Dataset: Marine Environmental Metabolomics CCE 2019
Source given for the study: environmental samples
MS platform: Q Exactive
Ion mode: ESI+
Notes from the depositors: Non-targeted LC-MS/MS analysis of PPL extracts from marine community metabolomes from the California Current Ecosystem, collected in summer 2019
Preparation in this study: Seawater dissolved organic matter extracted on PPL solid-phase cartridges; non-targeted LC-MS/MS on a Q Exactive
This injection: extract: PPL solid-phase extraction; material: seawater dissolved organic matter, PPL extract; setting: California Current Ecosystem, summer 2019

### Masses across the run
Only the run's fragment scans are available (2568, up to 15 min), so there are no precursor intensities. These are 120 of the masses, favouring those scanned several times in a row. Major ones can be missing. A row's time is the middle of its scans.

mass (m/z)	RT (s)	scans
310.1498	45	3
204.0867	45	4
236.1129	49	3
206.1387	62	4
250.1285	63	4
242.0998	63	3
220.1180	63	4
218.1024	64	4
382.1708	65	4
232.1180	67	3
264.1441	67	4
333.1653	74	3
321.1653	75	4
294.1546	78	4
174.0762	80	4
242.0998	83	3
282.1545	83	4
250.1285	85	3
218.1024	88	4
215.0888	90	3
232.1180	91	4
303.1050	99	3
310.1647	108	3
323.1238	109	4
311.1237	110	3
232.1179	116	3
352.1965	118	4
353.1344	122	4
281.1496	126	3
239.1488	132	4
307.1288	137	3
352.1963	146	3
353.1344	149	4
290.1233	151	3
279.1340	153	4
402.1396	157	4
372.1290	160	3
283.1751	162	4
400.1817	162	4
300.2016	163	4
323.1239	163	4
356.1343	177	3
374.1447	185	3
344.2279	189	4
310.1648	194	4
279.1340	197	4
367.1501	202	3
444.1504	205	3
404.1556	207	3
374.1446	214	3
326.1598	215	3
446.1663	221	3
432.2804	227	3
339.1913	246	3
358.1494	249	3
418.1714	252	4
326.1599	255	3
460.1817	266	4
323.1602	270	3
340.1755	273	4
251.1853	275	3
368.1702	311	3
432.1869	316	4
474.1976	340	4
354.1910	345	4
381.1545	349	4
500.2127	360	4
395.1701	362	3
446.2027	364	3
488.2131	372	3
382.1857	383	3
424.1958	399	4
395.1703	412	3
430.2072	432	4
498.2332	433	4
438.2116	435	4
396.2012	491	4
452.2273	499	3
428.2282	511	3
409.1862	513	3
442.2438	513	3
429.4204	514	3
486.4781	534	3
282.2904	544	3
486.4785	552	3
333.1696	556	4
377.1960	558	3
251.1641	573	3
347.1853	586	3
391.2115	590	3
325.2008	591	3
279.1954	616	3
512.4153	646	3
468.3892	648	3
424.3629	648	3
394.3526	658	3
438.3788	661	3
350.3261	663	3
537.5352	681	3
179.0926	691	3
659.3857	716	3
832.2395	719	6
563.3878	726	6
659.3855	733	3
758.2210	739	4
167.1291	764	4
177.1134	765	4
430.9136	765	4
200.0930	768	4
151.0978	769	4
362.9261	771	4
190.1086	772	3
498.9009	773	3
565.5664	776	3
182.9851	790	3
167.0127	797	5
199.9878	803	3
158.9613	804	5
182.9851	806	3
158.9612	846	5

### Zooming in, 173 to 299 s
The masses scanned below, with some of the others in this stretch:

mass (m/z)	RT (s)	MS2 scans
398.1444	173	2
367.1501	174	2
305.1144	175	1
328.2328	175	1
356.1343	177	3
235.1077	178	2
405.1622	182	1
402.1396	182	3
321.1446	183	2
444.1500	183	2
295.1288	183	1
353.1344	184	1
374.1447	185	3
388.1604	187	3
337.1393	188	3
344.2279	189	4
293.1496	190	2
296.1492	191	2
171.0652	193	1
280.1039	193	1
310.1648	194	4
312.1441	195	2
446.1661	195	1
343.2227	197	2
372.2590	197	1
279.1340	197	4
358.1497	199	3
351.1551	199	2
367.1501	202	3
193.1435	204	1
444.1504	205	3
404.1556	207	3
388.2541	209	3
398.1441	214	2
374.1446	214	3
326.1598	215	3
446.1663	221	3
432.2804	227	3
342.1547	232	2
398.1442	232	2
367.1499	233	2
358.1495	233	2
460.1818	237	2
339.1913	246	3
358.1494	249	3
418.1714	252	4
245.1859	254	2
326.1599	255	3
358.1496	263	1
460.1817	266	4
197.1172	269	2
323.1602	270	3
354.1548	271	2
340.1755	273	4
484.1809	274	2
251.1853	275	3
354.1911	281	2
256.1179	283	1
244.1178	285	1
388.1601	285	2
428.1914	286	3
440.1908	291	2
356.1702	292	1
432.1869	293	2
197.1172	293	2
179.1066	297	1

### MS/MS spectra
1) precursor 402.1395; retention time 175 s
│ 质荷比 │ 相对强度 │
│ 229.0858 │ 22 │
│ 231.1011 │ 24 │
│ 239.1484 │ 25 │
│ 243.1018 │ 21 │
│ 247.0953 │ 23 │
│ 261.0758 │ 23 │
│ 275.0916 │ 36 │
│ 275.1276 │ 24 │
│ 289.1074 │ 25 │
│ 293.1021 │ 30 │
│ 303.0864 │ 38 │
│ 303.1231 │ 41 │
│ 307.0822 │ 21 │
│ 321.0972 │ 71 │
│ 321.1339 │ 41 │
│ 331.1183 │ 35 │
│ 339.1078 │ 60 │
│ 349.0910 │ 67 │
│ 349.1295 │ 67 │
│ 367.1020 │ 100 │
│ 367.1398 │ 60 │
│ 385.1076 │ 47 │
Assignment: Ion C17H24NO10+, likely [M+NH4]+ of C17H20O10; structure open.

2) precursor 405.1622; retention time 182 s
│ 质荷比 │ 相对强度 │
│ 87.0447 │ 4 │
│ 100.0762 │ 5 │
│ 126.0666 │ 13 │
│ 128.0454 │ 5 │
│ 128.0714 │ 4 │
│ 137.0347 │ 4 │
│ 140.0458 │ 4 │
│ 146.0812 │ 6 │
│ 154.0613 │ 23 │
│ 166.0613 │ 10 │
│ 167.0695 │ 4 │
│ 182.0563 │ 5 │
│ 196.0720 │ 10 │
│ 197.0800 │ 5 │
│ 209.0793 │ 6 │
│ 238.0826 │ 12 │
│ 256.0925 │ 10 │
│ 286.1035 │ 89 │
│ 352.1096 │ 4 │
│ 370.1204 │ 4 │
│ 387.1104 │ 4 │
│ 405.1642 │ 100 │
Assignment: Small ions: 154.0613 C6H8N3O2+, 146.0812 C6H12NO3+, 126.0666 C5H8N3O+, 100.0762 C5H10NO+.

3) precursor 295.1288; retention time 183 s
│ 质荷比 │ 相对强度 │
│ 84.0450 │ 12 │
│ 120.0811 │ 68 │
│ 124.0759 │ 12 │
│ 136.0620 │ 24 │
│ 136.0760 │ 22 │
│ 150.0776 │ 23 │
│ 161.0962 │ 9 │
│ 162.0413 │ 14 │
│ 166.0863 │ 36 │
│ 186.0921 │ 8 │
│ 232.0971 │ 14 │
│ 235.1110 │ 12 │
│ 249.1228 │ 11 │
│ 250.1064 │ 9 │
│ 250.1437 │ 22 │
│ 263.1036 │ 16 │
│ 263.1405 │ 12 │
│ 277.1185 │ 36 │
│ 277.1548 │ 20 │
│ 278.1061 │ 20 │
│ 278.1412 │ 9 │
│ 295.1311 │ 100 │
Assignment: [M+H]+ of C14H18N2O5; best candidate, uncertain: Glutamylphenylalanine, NC(CCC(=O)NC(Cc1ccccc1)C(=O)O)C(=O)O. (p = 0.57). Likely class: Carboxylic acids and derivatives.
Fragment ions: 295.1311: C14H19N2O5+ (precursor); 277.1185: C14H17N2O4+; 263.1036: C13H15N2O4+; 232.0971: C13H14NO3+; 186.0921: C12H12NO+; 166.0863: C9H12NO2+; 161.0962: C11H13O+; 136.0760: C8H10NO+; 124.0759: C7H10NO+; 120.0811: C8H10N+; 84.0450: C4H6NO+
Chance of each structure for C14H18N2O5 [M+H]+: Glutamylphenylalanine, NC(CCC(=O)NC(Cc1ccccc1)C(=O)O)C(=O)O, p=57%; something else, p=43%

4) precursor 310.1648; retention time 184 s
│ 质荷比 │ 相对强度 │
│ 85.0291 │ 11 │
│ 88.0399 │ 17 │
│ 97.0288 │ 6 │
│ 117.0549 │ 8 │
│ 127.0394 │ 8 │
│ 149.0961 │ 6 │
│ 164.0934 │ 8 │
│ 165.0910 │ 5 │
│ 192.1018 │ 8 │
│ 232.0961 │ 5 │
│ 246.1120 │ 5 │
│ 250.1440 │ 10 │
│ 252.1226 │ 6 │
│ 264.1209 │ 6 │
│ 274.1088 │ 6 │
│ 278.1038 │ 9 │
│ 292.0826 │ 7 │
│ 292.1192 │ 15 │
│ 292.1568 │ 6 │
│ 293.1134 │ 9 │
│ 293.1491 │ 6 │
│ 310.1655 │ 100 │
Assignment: Ion formula C16H24NO5+; adduct and structure open. A better scan would help confirm this. (p = 0.95).
Fragment ions: 310.1655: C16H24NO5+ (precursor); 250.1440: C14H20NO3+; 192.1018: C11H14NO2+; 165.0910: C10H13O2+; 149.0961: C10H13O+; 127.0394: C6H7O3+; 117.0549: C5H9O3+; 97.0288: C5H5O2+; 88.0399: C3H6NO2+; 85.0291: C4H5O2+

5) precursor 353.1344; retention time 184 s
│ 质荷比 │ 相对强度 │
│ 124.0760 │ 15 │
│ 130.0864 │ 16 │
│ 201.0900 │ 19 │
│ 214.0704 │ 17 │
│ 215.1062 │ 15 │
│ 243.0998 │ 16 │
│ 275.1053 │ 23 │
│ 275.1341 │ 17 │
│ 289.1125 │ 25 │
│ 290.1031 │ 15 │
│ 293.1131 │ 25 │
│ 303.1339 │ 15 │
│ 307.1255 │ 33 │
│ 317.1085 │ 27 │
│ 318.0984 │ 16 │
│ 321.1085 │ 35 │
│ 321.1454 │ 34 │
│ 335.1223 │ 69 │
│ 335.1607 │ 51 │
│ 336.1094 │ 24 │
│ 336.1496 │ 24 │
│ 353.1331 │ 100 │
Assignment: Tentative composition C16H21N2O7+. A better scan would help confirm this.

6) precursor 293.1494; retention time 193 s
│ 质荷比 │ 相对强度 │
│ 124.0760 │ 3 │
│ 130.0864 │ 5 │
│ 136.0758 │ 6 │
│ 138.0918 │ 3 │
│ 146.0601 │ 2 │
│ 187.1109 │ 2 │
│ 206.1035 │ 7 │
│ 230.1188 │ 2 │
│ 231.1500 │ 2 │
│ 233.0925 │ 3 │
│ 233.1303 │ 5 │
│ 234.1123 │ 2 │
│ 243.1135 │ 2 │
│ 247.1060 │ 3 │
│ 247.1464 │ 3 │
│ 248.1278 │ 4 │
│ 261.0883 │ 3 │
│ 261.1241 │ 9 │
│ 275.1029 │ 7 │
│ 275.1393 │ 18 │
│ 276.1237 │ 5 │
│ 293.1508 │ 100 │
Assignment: Ion C15H21N2O4+, likely [M+H]+ of C15H20N2O4; structure open. (p = 0.72).
Fragment ions: 293.1508: C15H21N2O4+ (precursor); 276.1237: C15H18NO4+; 275.1393: C15H19N2O3+; 261.1241: C14H17N2O3+; 243.1135: C14H15N2O2+; 234.1123: C13H16NO3+; 233.0925: C12H13N2O3+; 231.1500: C14H19N2O+; 230.1188: C14H16NO2+; 146.0601: C9H8NO+; 138.0918: C8H12NO+; 136.0758: C8H10NO+; 130.0864: C6H12NO2+; 124.0760: C7H10NO+
Chance of each structure for C15H20N2O4 [M+H]+: Epiderstatin, CC1CC(C)C(O)=NC1=CC(=O)CC1CC(=O)N=C(O)C1, p=7%; Bripiodionen, CC(C)C1OC(=C2C(=O)C(CC(N)=O)N=C2O)C=CC1C, p=6%; something else, p=87%

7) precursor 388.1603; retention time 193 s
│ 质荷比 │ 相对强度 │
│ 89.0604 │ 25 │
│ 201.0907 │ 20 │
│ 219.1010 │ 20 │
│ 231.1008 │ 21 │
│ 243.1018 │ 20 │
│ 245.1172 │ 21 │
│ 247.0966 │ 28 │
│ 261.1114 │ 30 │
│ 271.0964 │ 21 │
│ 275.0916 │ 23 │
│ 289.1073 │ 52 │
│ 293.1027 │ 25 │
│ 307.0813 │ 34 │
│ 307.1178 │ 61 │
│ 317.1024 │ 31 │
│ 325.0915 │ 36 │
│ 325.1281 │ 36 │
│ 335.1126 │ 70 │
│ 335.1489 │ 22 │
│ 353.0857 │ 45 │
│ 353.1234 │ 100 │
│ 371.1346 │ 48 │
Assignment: Mass differences fit NH3 to 371.1346, H2O + NH3 to 353.1234. Ranked ion formulas (unconfirmed): C17H26NO9+, score 0.89. If right, neutral C17H22O9, [M+NH4]+. Under C17H26NO9+: fragment formulas: 371.1346 C17H23O9+, 353.1234 C17H21O8+, 335.1126 C17H19O7+, 325.1281 C16H21O7+, 317.1024 C17H17O6+, 307.1178 C16H19O6+, 307.0813 C15H15O7+, 293.1027 C15H17O6+, 289.1073 C16H17O5+, 275.0916 C15H15O5+, 271.0964 C16H15O4+, 247.0966 C14H15O4+, 245.1172 C15H17O3+, 243.1018 C15H15O3+, 89.0604 C4H9O2+.

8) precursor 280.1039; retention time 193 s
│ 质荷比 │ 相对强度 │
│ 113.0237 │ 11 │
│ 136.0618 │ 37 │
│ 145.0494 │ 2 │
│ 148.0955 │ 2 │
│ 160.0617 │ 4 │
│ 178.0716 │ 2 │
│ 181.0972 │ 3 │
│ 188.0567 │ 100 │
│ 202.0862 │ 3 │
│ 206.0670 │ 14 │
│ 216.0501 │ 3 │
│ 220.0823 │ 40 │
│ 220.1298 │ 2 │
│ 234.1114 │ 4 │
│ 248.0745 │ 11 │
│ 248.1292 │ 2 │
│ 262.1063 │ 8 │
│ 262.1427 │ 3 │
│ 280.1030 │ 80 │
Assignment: Small ions: 136.0618 C5H6N5+, 113.0237 C5H5O3+.

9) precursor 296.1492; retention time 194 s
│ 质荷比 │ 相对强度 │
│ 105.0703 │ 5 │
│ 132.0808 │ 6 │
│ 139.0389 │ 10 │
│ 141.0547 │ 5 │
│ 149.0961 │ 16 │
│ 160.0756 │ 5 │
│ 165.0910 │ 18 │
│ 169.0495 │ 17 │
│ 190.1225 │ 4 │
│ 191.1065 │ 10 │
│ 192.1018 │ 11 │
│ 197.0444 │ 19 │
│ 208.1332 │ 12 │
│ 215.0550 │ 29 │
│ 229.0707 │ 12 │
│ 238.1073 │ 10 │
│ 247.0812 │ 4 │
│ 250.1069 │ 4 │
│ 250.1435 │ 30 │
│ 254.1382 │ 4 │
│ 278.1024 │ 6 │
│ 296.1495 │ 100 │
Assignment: Ion C15H22NO5+, likely [M+H]+ of C15H21NO5; structure open. (p = 0.88).
Fragment ions: 296.1495: C15H22NO5+ (precursor); 238.1073: C12H16NO4+; 208.1332: C12H18NO2+; 197.0444: C9H9O5+; 192.1018: C11H14NO2+; 191.1065: C12H15O2+; 190.1225: C12H16NO+; 169.0495: C8H9O4+; 165.0910: C10H13O2+; 160.0756: C10H10NO+; 149.0961: C10H13O+; 141.0547: C7H9O3+; 139.0389: C7H7O3+; 132.0808: C9H10N+; 105.0703: C8H9+

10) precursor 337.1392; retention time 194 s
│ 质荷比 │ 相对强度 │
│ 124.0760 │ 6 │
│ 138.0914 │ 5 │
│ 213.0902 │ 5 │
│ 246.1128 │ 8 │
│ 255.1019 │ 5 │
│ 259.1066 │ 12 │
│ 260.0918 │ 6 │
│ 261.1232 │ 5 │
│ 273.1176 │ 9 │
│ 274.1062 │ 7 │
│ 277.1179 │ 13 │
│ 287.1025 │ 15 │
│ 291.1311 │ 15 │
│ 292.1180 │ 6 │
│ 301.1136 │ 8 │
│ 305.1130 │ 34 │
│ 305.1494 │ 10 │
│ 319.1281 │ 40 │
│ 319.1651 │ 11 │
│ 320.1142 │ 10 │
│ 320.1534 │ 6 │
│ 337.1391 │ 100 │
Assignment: Ion formula C16H21N2O6+; adduct and structure open.

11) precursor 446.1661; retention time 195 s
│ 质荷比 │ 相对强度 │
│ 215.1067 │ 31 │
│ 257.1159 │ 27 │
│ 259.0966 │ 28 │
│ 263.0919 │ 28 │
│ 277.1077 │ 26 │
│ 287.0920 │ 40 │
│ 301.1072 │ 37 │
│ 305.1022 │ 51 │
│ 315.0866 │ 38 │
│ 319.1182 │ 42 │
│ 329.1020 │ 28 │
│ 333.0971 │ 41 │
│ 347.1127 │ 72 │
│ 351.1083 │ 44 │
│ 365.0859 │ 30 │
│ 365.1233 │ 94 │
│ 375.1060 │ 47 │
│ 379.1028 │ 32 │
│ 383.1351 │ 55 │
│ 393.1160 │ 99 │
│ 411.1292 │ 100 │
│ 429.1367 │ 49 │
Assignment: Tentative composition C19H28NO11+. (p = 0.69).
Fragment ions: 411.1292: C19H23O10+; 383.1351: C18H23O9+; 379.1028: C18H19O9+; 365.1233: C18H21O8+; 351.1083: C17H19O8+; 347.1127: C18H19O7+; 333.0971: C17H17O7+; 329.1020: C18H17O6+; 319.1182: C17H19O6+; 315.0866: C17H15O6+; 305.1022: C16H17O6+; 301.1072: C17H17O5+; 287.0920: C16H15O5+; 277.1077: C15H17O5+; 263.0919: C14H15O5+; 215.1067: C14H15O2+

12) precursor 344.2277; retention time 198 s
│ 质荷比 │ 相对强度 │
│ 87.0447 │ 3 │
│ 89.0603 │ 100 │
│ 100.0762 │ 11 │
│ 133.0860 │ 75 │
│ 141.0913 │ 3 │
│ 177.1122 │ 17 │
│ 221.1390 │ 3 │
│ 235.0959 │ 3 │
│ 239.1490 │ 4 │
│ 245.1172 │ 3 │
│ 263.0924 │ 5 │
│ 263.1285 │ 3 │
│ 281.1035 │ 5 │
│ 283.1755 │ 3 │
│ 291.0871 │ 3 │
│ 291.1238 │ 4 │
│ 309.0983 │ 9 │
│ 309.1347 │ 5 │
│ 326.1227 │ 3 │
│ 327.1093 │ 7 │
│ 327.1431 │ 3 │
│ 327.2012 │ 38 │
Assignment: Likely heptaethylene glycol, OCCOCCOCCOCCOCCOCCOCCO or a close isomer (C14H30O8, [M+NH4]+). (p = 0.90).
Fragment ions: 177.1122: C8H17O4+; 133.0860: C6H13O3+; 89.0603: C4H9O2+
Chance of each structure for C14H30O8 [M+NH4]+: heptaethylene glycol, OCCOCCOCCOCCOCCOCCOCCO, p=15%; something else, p=85%

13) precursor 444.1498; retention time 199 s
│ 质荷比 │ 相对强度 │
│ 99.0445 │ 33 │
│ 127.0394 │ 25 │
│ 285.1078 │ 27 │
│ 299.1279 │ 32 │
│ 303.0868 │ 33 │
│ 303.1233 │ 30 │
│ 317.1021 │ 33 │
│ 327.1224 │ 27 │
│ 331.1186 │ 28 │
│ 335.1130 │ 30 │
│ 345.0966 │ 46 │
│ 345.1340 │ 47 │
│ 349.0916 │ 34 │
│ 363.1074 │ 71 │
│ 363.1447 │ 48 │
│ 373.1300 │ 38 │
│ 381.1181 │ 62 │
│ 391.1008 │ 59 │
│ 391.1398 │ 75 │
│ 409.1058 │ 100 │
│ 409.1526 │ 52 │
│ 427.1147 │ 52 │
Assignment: Ion C19H26NO11+, likely [M+NH4]+ of C19H22O11; structure open. (p = 0.95).
Fragment ions: 381.1181: C18H21O9+; 363.1074: C18H19O8+; 335.1130: C17H19O7+; 331.1186: C18H19O6+; 317.1021: C17H17O6+; 303.1233: C17H19O5+; 303.0868: C16H15O6+; 299.1279: C18H19O4+; 127.0394: C6H7O3+; 99.0445: C5H7O2+

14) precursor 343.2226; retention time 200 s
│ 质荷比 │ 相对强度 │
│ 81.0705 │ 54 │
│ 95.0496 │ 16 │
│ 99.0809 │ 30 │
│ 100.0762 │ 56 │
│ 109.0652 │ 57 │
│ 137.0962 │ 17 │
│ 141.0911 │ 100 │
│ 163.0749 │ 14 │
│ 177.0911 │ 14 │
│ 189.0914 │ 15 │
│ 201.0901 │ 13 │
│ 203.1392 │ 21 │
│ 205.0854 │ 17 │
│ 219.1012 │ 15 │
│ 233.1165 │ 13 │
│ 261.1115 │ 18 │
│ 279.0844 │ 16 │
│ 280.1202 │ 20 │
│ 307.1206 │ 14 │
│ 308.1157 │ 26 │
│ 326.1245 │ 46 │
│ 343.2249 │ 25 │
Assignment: Tentative composition C17H31N2O5+. The call may need more than this one scan. (p = 0.52).
Fragment ions: 343.2249: C17H31N2O5+ (precursor); 203.1392: C9H19N2O3+; 177.0911: C11H13O2+; 163.0749: C10H11O2+; 141.0911: C8H13O2+; 137.0962: C9H13O+; 109.0652: C7H9O+; 100.0762: C5H10NO+; 99.0809: C6H11O+; 95.0496: C6H7O+; 81.0705: C6H9+

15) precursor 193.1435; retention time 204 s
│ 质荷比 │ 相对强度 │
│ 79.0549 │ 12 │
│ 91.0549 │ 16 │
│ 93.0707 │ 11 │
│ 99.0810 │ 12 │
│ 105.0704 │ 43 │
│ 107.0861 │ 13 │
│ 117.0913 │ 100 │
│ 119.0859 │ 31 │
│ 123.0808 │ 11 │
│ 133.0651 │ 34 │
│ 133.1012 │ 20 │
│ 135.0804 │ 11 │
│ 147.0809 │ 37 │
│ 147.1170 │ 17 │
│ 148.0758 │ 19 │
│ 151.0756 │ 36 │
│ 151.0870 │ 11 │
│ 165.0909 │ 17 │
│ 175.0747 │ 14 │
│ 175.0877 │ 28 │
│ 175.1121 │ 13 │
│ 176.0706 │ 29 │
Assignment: Ion C9H21O4+, likely [M+H]+ of C9H20O4; structure open.

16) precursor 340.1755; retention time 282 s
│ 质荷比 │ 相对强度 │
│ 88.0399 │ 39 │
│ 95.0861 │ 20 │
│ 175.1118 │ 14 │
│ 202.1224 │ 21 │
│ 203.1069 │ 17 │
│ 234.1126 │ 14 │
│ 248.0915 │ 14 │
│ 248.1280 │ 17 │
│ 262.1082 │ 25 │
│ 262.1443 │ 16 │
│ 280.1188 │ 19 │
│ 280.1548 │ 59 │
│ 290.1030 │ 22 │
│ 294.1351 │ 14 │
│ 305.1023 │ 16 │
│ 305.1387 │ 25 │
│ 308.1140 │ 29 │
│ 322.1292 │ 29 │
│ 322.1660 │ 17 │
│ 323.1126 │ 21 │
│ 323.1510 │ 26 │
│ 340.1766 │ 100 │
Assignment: Ion formula C17H26NO6+; adduct and structure open. (p = 1.00).
Fragment ions: 340.1766: C17H26NO6+ (precursor); 323.1510: C17H23O6+; 322.1660: C17H24NO5+; 305.1387: C17H21O5+; 294.1351: C15H20NO5+; 280.1548: C15H22NO4+; 280.1188: C14H18NO5+; 262.1443: C15H20NO3+; 262.1082: C14H16NO4+; 248.1280: C14H18NO3+; 234.1126: C13H16NO3+; 203.1069: C13H15O2+; 202.1224: C13H16NO+; 175.1118: C12H15O+; 95.0861: C7H11+; 88.0399: C3H6NO2+

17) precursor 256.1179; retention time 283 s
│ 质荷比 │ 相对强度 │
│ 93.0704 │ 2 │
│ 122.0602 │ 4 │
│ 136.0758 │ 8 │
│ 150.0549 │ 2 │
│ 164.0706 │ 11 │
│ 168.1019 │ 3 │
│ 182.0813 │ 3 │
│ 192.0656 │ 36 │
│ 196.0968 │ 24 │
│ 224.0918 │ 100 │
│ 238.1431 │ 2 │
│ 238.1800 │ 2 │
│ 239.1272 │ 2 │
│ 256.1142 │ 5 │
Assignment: Ion C12H18NO5+, likely [M+H]+ of C12H17NO5; structure open. (p = 0.94).
Fragment ions: 224.0918: C11H14NO4+; 196.0968: C10H14NO3+; 192.0656: C10H10NO3+; 164.0706: C9H10NO2+; 136.0758: C8H10NO+
Chance of each structure for C12H17NO5 [M+H]+: COC(=O)CCC1(C)C=C(CC(=O)OC)NC1=O, p=8%; COC(=O)C=C1CNC(=O)C1(C)CCC(=O)OC, p=6%; COC(=O)CCC1C(=O)NC2(C)OC(=O)CC12C, p=4%; something else, p=82%

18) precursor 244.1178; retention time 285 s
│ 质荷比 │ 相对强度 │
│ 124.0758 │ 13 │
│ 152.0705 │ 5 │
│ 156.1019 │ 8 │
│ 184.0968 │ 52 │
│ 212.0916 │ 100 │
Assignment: Ion C11H18NO5+, likely [M+H]+ of C11H17NO5; structure open. (p = 0.97). Likely class: Carboxylic acids and derivatives.
Fragment ions: 212.0916: C10H14NO4+; 184.0968: C9H14NO3+; 156.1019: C8H14NO2+; 152.0705: C8H10NO2+; 124.0758: C7H10NO+

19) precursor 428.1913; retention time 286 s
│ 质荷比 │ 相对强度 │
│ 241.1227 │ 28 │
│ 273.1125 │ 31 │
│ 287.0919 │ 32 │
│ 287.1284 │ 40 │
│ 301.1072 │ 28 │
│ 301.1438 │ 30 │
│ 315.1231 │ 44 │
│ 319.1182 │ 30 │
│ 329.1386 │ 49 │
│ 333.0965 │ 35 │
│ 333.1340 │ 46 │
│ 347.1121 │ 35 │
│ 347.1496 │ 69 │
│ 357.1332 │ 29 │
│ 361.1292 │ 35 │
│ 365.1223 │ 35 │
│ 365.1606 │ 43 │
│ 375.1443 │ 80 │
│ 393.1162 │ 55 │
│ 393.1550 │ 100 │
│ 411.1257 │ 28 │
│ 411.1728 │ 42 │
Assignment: Ion C20H30NO9+, likely [M+NH4]+ of C20H26O9; structure open. (p = 0.99).
Fragment ions: 393.1550: C20H25O8+; 375.1443: C20H23O7+; 365.1606: C19H25O7+; 361.1292: C19H21O7+; 357.1332: C20H21O6+; 347.1496: C19H23O6+; 333.1340: C18H21O6+; 329.1386: C19H21O5+; 319.1182: C17H19O6+; 315.1231: C18H19O5+; 301.1438: C18H21O4+; 301.1072: C17H17O5+; 287.1284: C17H19O4+

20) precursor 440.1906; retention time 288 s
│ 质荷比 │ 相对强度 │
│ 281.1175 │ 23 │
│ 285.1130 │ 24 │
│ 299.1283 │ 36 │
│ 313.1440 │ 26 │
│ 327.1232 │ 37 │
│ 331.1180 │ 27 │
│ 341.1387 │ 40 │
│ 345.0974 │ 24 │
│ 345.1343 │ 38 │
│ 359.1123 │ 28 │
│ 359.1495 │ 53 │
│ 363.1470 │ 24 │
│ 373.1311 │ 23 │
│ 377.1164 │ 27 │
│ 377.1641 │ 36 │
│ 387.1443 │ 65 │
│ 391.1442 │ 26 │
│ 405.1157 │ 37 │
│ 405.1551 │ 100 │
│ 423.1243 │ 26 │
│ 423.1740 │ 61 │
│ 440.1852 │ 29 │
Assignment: Ion C21H30NO9+, likely [M+NH4]+ of C21H26O9; structure open. (p = 0.93).
Fragment ions: 405.1551: C21H25O8+; 387.1443: C21H23O7+; 359.1495: C20H23O6+; 345.1343: C19H21O6+; 345.0974: C18H17O7+; 341.1387: C20H21O5+; 331.1180: C18H19O6+; 327.1232: C19H19O5+; 313.1440: C19H21O4+; 299.1283: C18H19O4+; 281.1175: C18H17O3+

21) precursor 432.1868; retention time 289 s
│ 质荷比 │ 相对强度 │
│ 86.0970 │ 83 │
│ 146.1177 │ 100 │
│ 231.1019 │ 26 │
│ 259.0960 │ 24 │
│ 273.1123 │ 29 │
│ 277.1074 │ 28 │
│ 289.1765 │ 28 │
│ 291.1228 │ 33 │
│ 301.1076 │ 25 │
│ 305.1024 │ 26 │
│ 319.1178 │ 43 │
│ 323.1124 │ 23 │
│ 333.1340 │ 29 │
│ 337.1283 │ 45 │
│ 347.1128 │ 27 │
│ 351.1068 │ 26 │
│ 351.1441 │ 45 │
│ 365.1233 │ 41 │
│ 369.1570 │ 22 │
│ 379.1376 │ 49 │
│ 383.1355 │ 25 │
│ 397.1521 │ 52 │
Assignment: Ion formula C19H30NO10+; adduct and structure open. (p = 0.95).
Fragment ions: 383.1355: C18H23O9+; 365.1233: C18H21O8+; 351.1441: C18H23O7+; 347.1128: C18H19O7+; 337.1283: C17H21O7+; 333.1340: C18H21O6+; 323.1124: C16H19O7+; 319.1178: C17H19O6+; 305.1024: C16H17O6+; 301.1076: C17H17O5+; 291.1228: C16H19O5+; 273.1123: C16H17O4+; 231.1019: C14H15O3+

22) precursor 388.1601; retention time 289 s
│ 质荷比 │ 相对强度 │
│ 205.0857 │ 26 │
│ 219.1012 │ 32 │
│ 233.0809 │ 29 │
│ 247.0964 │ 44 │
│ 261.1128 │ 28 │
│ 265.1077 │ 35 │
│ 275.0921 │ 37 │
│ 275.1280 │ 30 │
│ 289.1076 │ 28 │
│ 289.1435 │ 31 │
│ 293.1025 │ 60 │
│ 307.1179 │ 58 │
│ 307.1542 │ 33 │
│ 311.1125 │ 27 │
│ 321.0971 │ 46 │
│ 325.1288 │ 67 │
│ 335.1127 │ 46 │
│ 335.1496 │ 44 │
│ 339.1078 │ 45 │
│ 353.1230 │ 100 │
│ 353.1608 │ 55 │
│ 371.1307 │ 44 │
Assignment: Ion C17H26NO9+, likely [M+NH4]+ of C17H22O9; structure open. (p = 0.99).
Fragment ions: 353.1230: C17H21O8+; 339.1078: C16H19O8+; 335.1127: C17H19O7+; 325.1288: C16H21O7+; 321.0971: C16H17O7+; 311.1125: C15H19O7+; 307.1179: C16H19O6+; 293.1025: C15H17O6+; 289.1076: C16H17O5+; 275.1280: C16H19O4+; 275.0921: C15H15O5+; 265.1077: C14H17O5+; 261.1128: C15H17O4+; 247.0964: C14H15O4+; 205.0857: C12H13O3+

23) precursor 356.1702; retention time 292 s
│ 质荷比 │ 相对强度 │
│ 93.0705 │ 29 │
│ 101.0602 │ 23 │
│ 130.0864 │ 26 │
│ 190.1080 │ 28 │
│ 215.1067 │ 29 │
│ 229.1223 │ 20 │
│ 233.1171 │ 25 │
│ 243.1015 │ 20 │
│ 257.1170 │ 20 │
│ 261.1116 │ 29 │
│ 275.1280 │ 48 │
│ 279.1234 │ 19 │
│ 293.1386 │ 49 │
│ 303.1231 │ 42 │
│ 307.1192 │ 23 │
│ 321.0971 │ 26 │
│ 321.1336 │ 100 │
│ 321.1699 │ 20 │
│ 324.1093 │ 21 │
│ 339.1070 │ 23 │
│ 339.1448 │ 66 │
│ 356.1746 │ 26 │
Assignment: Ion formula C17H26NO7+; adduct and structure open. (p = 1.00).
Fragment ions: 356.1746: C17H26NO7+ (precursor); 339.1448: C17H23O7+; 321.1336: C17H21O6+; 307.1192: C16H19O6+; 303.1231: C17H19O5+; 293.1386: C16H21O5+; 279.1234: C15H19O5+; 275.1280: C16H19O4+; 243.1015: C15H15O3+; 233.1171: C14H17O3+; 229.1223: C15H17O2+; 215.1067: C14H15O2+; 190.1080: C8H16NO4+; 101.0602: C5H9O2+; 93.0705: C7H9+

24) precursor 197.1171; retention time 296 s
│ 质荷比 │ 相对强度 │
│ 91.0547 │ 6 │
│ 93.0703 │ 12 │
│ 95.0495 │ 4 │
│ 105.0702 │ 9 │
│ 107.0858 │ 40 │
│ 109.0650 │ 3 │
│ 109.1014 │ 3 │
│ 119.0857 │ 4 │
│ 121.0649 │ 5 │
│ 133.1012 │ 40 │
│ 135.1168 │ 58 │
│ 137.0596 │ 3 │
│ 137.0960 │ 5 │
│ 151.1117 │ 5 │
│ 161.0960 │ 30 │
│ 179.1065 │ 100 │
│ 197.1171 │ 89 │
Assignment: [M+H]+ of Loliolide (C11H16O3); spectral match. CC1(C)CC(O)CC2(C)OC(=O)C=C12. Class: Organoheterocyclic compounds > Benzofurans.
Fragment ions: 197.1171: C11H17O3+ (precursor); 179.1065: C11H15O2+; 161.0960: C11H13O+; 151.1117: C10H15O+; 137.0960: C9H13O+; 137.0596: C8H9O2+; 135.1168: C10H15+; 133.1012: C10H13+; 121.0649: C8H9O+; 119.0857: C9H11+; 109.1014: C8H13+; 109.0650: C7H9O+; 107.0858: C8H11+; 105.0702: C8H9+; 95.0495: C6H7O+; 93.0703: C7H9+; 91.0547: C7H7+

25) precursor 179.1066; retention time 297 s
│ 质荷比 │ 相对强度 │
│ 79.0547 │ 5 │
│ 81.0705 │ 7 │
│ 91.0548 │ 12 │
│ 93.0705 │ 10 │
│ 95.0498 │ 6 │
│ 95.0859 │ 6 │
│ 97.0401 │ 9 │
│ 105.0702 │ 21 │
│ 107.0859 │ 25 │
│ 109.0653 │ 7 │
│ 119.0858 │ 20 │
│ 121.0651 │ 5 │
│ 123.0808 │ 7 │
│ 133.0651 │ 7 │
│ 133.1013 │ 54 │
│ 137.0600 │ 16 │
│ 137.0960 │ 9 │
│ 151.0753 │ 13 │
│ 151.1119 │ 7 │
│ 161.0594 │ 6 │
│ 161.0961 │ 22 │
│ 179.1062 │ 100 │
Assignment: Appears at about the same time as scan 24, and together they fit one molecule, C11H16O3, as [M+H]+ there and [M+H-H2O]+ here. That would make the ion C11H15O2+.
Fragment ions: 179.1062: C11H15O2+ (precursor); 161.0961: C11H13O+; 151.1119: C10H15O+; 151.0753: C9H11O2+; 137.0960: C9H13O+; 137.0600: C8H9O2+; 133.1013: C10H13+; 133.0651: C9H9O+; 123.0808: C8H11O+; 121.0651: C8H9O+; 119.0858: C9H11+; 109.0653: C7H9O+; 107.0859: C8H11+; 105.0702: C8H9+; 95.0859: C7H11+; 95.0498: C6H7O+; 93.0705: C7H9+; 91.0548: C7H7+; 81.0705: C6H9+; 79.0547: C6H7+

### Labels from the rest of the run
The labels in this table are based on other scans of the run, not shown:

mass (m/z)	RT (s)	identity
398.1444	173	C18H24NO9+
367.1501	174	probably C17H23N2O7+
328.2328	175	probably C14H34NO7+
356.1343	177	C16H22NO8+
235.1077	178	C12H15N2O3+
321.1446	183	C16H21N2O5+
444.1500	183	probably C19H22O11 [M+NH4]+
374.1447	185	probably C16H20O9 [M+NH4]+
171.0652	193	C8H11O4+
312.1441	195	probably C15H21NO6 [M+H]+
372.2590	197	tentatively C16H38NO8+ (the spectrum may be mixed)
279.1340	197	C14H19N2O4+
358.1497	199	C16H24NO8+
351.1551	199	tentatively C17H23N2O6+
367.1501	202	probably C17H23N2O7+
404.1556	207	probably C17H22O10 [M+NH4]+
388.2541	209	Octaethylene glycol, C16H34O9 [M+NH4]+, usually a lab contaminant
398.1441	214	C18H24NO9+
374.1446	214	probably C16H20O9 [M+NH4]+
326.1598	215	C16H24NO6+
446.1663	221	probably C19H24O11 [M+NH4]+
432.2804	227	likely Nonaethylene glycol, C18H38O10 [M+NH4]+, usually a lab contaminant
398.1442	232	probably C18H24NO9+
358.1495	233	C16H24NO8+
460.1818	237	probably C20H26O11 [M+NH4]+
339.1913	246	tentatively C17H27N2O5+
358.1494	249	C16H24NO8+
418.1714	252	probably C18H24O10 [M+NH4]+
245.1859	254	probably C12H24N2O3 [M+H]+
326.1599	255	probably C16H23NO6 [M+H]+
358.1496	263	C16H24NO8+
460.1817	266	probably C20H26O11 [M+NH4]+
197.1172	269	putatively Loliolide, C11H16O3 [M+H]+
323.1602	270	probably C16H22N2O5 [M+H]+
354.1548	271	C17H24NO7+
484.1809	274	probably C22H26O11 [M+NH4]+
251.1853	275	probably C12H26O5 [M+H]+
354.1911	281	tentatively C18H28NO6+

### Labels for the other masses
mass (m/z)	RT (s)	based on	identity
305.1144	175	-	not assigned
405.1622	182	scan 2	not assigned
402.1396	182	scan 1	probably C17H20O10 [M+NH4]+
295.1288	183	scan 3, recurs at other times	tentatively Glutamylphenylalanine, C14H18N2O5 [M+H]+ (perhaps background, or a peak's tail)
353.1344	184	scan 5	tentatively C16H21N2O7+
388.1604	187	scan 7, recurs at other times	not assigned (perhaps background, or a peak's tail)
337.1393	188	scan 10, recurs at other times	probably C16H21N2O6+ (perhaps background, or a peak's tail)
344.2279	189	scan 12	likely heptaethylene glycol or an isomer, C14H30O8 [M+NH4]+, usually a lab contaminant
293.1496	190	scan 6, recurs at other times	probably C15H20N2O4 [M+H]+ (perhaps background, or a peak's tail)
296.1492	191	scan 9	probably C15H21NO5 [M+H]+
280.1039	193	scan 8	not assigned
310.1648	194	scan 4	probably C16H24NO5+
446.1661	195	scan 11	tentatively C19H28NO11+
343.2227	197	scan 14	tentatively C17H31N2O5+
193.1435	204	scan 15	probably C9H20O4 [M+H]+
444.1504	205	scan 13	probably C19H22O11 [M+NH4]+
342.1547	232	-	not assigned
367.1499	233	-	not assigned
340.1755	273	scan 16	C17H26NO6+
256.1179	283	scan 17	probably C12H17NO5 [M+H]+
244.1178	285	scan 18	probably C11H17NO5 [M+H]+
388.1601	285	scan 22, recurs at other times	probably C17H22O9 [M+NH4]+ (perhaps background, or a peak's tail)
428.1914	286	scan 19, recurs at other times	probably C20H26O9 [M+NH4]+ (perhaps background, or a peak's tail)
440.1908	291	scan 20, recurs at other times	probably C21H26O9 [M+NH4]+ (perhaps background, or a peak's tail)
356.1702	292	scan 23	C17H26NO7+
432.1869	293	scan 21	C19H30NO10+
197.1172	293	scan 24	putatively Loliolide, C11H16O3 [M+H]+
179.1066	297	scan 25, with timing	probably [M+H-H2O]+ of the molecule that gives 197.1172 (putatively Loliolide)

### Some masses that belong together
- At 293 s, 2 masses probably come from one molecule, putatively Loliolide (C11H16O3): 197.1172 [M+H]+ and 179.1066 [M+H-H2O]+.